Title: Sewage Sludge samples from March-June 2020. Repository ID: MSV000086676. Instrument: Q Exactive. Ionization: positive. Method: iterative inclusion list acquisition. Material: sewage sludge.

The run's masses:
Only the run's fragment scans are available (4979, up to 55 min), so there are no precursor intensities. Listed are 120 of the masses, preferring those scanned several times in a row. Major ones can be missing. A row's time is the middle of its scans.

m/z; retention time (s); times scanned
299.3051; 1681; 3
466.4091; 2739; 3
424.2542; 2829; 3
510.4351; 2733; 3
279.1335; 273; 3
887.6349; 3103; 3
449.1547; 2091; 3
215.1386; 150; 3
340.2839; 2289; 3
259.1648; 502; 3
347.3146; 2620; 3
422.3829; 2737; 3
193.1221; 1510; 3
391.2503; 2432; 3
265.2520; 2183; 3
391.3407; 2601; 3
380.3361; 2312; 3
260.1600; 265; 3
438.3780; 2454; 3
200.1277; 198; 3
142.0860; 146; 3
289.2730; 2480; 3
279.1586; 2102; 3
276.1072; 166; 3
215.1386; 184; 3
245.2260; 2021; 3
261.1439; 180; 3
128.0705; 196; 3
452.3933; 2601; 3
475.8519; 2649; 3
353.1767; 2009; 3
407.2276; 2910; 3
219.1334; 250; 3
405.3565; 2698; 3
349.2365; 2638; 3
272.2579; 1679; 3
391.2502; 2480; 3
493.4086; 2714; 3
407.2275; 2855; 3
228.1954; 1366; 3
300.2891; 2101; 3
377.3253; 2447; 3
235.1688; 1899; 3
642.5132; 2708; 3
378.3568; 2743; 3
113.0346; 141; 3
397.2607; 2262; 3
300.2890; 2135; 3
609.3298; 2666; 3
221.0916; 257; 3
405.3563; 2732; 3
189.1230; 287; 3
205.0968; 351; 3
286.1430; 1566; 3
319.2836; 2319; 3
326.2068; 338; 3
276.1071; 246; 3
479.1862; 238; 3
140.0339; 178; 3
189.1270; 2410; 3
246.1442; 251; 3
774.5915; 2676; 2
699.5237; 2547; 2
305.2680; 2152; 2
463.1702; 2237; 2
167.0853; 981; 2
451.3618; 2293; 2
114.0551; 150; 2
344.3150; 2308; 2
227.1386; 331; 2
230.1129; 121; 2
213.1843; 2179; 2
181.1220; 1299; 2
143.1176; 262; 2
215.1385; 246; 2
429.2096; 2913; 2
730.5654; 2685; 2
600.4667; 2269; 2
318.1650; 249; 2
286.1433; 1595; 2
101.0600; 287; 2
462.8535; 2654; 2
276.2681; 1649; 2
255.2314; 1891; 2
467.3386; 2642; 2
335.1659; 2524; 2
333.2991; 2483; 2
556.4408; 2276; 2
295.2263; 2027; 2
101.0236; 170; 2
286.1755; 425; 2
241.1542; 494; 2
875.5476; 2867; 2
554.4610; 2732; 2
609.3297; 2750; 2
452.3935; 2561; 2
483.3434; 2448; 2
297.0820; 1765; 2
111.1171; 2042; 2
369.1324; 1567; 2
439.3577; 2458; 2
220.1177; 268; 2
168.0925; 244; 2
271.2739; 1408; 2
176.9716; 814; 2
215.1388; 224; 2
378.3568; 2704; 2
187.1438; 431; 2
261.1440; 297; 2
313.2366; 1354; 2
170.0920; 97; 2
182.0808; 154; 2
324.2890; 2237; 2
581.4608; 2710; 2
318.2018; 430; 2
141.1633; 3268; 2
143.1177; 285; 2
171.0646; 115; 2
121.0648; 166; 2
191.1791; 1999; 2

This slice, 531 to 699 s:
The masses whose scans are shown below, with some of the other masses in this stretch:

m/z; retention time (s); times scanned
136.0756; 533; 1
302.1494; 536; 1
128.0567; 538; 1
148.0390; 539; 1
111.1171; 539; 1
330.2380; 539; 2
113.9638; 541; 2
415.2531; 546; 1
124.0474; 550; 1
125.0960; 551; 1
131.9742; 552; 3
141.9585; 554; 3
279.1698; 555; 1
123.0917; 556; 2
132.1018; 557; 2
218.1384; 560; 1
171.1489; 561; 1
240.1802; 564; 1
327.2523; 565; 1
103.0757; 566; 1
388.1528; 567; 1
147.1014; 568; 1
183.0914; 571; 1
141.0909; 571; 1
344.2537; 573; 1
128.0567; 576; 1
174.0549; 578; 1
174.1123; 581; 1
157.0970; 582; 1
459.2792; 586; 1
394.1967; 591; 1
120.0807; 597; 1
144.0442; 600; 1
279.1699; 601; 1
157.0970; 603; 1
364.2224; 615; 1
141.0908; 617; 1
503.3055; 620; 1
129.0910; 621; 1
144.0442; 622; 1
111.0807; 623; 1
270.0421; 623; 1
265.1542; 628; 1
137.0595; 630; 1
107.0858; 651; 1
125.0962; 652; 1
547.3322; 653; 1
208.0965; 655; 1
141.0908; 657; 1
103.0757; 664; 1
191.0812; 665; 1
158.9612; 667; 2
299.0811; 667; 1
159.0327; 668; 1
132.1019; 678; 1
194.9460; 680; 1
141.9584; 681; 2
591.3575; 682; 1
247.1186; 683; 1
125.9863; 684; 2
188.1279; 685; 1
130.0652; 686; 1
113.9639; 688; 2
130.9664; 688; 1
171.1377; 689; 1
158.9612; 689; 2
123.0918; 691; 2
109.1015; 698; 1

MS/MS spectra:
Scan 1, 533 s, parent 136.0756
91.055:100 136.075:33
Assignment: Composition C8H10NO+; not identified further. This scan alone may not settle the call. Estimated probability 0.98.
Fragment ions: 91.055: C7H7+ (loss of CH3NO); 136.075: C8H10NO+ precursor

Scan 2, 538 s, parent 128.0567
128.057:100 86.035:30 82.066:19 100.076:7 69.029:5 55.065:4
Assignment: [M+H]+ of C3H5N5O, probably Ammeline, Nc1nc(N)nc(O)n1.

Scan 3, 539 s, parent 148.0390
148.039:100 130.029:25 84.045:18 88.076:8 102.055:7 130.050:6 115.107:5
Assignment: Likely formula C8H5NO2 ([M+H]+, ion C8H6NO2+).

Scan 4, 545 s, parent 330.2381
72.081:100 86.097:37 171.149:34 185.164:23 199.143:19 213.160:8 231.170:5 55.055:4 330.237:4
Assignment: [M+H]+ of C16H31N3O4; a weak lead is Val-Val-Ile, CCC(C)C(NC(=O)C(NC(=O)C(N)C(C)C)C(C)C)C(=O)O or something close to it. Estimated probability 0.53. Class: Polypeptides.
Fragment ions: 55.055: C4H7+; 72.081: C4H10N+; 86.097: C5H12N+; 171.149: C9H19N2O+; 185.164: C10H21N2O+; 213.160: C11H21N2O2+; 231.170: C11H23N2O3+ (loss of C5H9NO); 330.237: C16H32N3O4+ precursor
Structure candidates for C16H31N3O4 [M+H]+, most likely first: 21% Val-Val-Ile, CCC(C)C(NC(=O)C(NC(=O)C(N)C(C)C)C(C)C)C(=O)O; 13% Val-Ile-Val, CCC(C)C(NC(=O)C(N)C(C)C)C(=O)NC(C(=O)O)C(C)C; 66% none of these

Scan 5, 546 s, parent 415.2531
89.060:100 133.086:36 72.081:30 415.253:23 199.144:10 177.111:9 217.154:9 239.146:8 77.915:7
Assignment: [M+H]+ of C18H38O10, probably Nonaethylene glycol, OCCOCCOCCOCCOCCOCCOCCOCCOCCO. Estimated probability 0.71.
Fragment ions: 89.060: C4H9O2+ (piece *CCOCCO); 133.086: C6H13O3+ (piece *CCOCCOCCO); 415.253: C18H39O10+ precursor
Structure candidates for C18H38O10 [M+H]+, most likely first: 71% Nonaethylene glycol, OCCOCCOCCOCCOCCOCCOCCOCCOCCO; 29% none of these

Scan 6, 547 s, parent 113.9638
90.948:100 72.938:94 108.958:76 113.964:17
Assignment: Reads as iron adduct ion (FeC2H4NO+). Estimated probability 0.97.

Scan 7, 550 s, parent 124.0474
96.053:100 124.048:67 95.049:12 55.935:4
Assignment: Losses from the precursor: CO to 96.053.

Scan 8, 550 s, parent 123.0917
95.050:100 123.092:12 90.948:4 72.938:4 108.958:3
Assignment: Best ion formula, uncertain: C7H11N2+. The call may need more than this one scan. Much of the strong signal is not assigned to this ion.

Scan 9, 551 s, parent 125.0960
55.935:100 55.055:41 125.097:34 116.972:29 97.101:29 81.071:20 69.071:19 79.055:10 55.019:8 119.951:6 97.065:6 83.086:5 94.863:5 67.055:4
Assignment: Composition C8H13O+; not identified further.

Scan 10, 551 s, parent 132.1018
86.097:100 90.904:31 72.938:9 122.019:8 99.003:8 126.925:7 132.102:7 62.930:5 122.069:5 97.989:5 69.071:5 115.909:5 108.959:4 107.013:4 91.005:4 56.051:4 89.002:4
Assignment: [M+H]+ of C6H13NO2; a weak lead is Leucine, CC(C)CC(N)C(=O)O or something close to it. Estimated probability 0.55. Class: Carboxylic acids and derivatives.
Fragment ions: 69.071: C5H9+ (loss of CH5NO2); 86.097: C5H12N+ (loss of CH2O2); 132.102: C6H14NO2+ precursor

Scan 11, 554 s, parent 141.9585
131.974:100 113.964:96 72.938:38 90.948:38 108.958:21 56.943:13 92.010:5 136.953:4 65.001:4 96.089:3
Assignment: Reads as inorganic or metal-containing ion. Estimated probability 0.80.

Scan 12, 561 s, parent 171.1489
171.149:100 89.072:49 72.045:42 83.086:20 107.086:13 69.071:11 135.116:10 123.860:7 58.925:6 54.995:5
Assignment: [M+H]+ of C9H18N2O; a weak lead is 3-Cyclohexyl-1,1-dimethylurea, CN(C)C(=O)NC1CCCCC1 or something close to it. Estimated probability 0.55.
Fragment ions: 69.071: C5H9+; 72.045: C3H6NO+ (loss of C6H13N); 83.086: C6H11+ (loss of C3H8N2O); 89.072: C3H9N2O+ (loss of C6H10); 107.086: C8H11+; 171.149: C9H19N2O+ precursor
Structure candidates for C9H18N2O [M+H]+, most likely first: 32% 3-Cyclohexyl-1,1-dimethylurea, CN(C)C(=O)NC1CCCCC1; 68% none of these

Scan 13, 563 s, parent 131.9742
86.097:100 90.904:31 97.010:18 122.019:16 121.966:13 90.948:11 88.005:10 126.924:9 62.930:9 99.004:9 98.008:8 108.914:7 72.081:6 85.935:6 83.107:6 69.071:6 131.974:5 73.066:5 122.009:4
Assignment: No annotation.

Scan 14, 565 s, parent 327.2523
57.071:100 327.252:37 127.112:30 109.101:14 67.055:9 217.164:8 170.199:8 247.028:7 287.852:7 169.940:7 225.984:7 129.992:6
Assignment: Best ion formula, uncertain: C19H35O4+.
Fragment ions: 57.071: C4H9+; 67.055: C5H7+; 109.101: C8H13+; 127.112: C8H15O+; 327.252: C19H35O4+ precursor

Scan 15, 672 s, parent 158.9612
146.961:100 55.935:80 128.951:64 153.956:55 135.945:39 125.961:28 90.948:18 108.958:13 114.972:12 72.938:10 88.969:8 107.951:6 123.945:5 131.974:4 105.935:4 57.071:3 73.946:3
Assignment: Reads as inorganic or metal-containing ion. Estimated probability 0.80.

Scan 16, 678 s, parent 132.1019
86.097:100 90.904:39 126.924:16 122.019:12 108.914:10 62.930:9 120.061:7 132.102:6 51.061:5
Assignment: [M+H]+ of C6H13NO2; a weak lead is Leucine, CC(C)CC(N)C(=O)O or something close to it. Estimated probability 0.56. Class: Carboxylic acids and derivatives.
Fragment ions: 86.097: C5H12N+ (loss of CH2O2); 132.102: C6H14NO2+ precursor

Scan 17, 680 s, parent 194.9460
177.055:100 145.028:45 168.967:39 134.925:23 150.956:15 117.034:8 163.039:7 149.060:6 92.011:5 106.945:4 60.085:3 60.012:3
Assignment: Losses from the precursor: CO2 to 150.956, C2H4O2 to 134.925.

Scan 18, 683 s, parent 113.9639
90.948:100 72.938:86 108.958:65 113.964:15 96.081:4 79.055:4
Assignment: Reads as iron adduct ion (FeC2H4NO+). Estimated probability 0.97.

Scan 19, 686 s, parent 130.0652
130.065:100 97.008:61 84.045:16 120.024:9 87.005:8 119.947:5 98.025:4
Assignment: Composition C9H8N+; not identified further. This scan alone may not settle the call.

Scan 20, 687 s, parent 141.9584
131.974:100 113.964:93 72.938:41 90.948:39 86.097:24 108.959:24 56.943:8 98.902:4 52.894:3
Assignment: Reads as inorganic or metal-containing ion. Estimated probability 0.80.

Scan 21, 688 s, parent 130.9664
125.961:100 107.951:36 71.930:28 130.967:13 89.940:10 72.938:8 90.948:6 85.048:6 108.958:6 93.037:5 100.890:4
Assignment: Reads as inorganic or metal-containing ion. Estimated probability 0.80.

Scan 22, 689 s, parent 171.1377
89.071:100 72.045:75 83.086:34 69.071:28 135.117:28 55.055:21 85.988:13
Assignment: Likely formula C10H18O2 ([M+H]+, ion C10H19O2+).

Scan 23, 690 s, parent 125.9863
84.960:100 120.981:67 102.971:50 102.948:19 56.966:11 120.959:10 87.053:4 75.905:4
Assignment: Reads as inorganic or metal-containing ion. Estimated probability 0.80.

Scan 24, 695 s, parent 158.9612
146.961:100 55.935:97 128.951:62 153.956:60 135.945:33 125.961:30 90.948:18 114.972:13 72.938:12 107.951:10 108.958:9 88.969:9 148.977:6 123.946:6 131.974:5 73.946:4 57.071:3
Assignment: Reads as inorganic or metal-containing ion. Estimated probability 0.80.

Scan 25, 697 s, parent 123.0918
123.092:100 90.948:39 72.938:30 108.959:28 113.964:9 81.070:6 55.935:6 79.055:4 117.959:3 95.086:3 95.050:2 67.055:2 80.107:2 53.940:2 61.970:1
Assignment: Best ion formula, uncertain: C7H11N2+. The call may need more than this one scan.

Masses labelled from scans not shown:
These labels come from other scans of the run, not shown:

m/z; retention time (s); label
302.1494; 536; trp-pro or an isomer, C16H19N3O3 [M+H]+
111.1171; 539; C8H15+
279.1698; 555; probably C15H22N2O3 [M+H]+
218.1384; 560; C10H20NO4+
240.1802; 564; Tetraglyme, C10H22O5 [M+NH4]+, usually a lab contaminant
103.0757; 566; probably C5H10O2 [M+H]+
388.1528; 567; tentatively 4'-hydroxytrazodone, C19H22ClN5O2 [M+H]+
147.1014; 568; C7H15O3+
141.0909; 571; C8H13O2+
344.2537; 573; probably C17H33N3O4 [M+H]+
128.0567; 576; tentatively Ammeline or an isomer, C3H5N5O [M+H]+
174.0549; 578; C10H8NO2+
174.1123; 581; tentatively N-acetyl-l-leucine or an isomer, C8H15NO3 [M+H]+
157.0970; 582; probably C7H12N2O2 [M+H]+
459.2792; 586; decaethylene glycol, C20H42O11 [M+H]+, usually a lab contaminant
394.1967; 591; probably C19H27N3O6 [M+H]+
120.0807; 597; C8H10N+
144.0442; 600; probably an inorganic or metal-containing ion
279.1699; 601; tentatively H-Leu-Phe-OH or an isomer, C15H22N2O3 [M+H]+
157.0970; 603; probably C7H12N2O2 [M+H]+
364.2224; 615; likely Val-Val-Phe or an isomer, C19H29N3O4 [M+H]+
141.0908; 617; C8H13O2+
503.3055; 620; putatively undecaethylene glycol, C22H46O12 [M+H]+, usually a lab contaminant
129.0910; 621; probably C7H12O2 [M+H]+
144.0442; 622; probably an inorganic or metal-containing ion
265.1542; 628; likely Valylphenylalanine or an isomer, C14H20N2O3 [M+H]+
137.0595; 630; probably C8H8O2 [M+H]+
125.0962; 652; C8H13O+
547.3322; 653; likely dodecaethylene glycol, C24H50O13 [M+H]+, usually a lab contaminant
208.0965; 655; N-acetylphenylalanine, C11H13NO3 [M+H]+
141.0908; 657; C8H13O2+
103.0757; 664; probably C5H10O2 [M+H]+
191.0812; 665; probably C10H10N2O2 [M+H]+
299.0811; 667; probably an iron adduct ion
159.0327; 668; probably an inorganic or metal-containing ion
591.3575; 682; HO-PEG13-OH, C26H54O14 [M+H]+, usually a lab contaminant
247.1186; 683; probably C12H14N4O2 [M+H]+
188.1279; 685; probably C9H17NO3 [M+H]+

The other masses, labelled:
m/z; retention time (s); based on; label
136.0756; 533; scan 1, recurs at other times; probably C8H10NO+ (perhaps background, or a peak's tail)
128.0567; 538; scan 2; likely Ammeline, C3H5N5O [M+H]+
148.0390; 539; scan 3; probably C8H5NO2 [M+H]+
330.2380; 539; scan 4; tentatively Val-Val-Ile or an isomer, C16H31N3O4 [M+H]+
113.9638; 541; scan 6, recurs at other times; probably an iron adduct ion (perhaps background, or a peak's tail)
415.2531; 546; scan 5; likely Nonaethylene glycol, C18H38O10 [M+H]+, usually a lab contaminant
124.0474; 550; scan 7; unlabelled
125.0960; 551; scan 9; probably C8H13O+
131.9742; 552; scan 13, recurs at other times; unlabelled (perhaps background, or a peak's tail)
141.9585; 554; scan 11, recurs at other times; probably an inorganic or metal-containing ion (perhaps background, or a peak's tail)
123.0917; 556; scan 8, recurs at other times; tentatively C7H11N2+ (the spectrum may be mixed) (perhaps background, or a peak's tail)
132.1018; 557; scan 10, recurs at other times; tentatively Leucine or an isomer, C6H13NO2 [M+H]+ (perhaps background, or a peak's tail)
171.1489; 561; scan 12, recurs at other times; tentatively 3-Cyclohexyl-1,1-dimethylurea or an isomer, C9H18N2O [M+H]+ (perhaps background, or a peak's tail)
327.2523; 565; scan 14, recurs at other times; tentatively C19H35O4+ (perhaps background, or a peak's tail)
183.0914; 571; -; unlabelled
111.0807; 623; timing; probably [M+H-H2O]+ of the molecule that gives 129.0910 (C7H12O2)
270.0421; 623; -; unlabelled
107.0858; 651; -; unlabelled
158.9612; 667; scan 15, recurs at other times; probably an inorganic or metal-containing ion (perhaps background, or a peak's tail)
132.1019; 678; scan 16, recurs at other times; tentatively Leucine or an isomer, C6H13NO2 [M+H]+ (perhaps background, or a peak's tail)
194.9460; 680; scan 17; unlabelled
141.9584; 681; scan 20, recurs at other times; probably an inorganic or metal-containing ion (perhaps background, or a peak's tail)
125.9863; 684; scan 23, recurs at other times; probably an inorganic or metal-containing ion (perhaps background, or a peak's tail)
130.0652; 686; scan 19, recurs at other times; probably C9H8N+ (perhaps background, or a peak's tail)
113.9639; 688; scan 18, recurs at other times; probably an iron adduct ion (perhaps background, or a peak's tail)
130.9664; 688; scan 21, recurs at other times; probably an inorganic or metal-containing ion (perhaps background, or a peak's tail)
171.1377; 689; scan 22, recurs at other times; probably C10H18O2 [M+H]+ (perhaps background, or a peak's tail)
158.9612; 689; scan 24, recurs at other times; probably an inorganic or metal-containing ion (perhaps background, or a peak's tail)
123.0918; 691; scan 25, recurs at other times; tentatively C7H11N2+ (perhaps background, or a peak's tail)
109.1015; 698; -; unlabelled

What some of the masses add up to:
- At 621 s, 2 masses probably come from one molecule, C7H12O2: 129.0910 [M+H]+ and 111.0807 [M+H-H2O]+.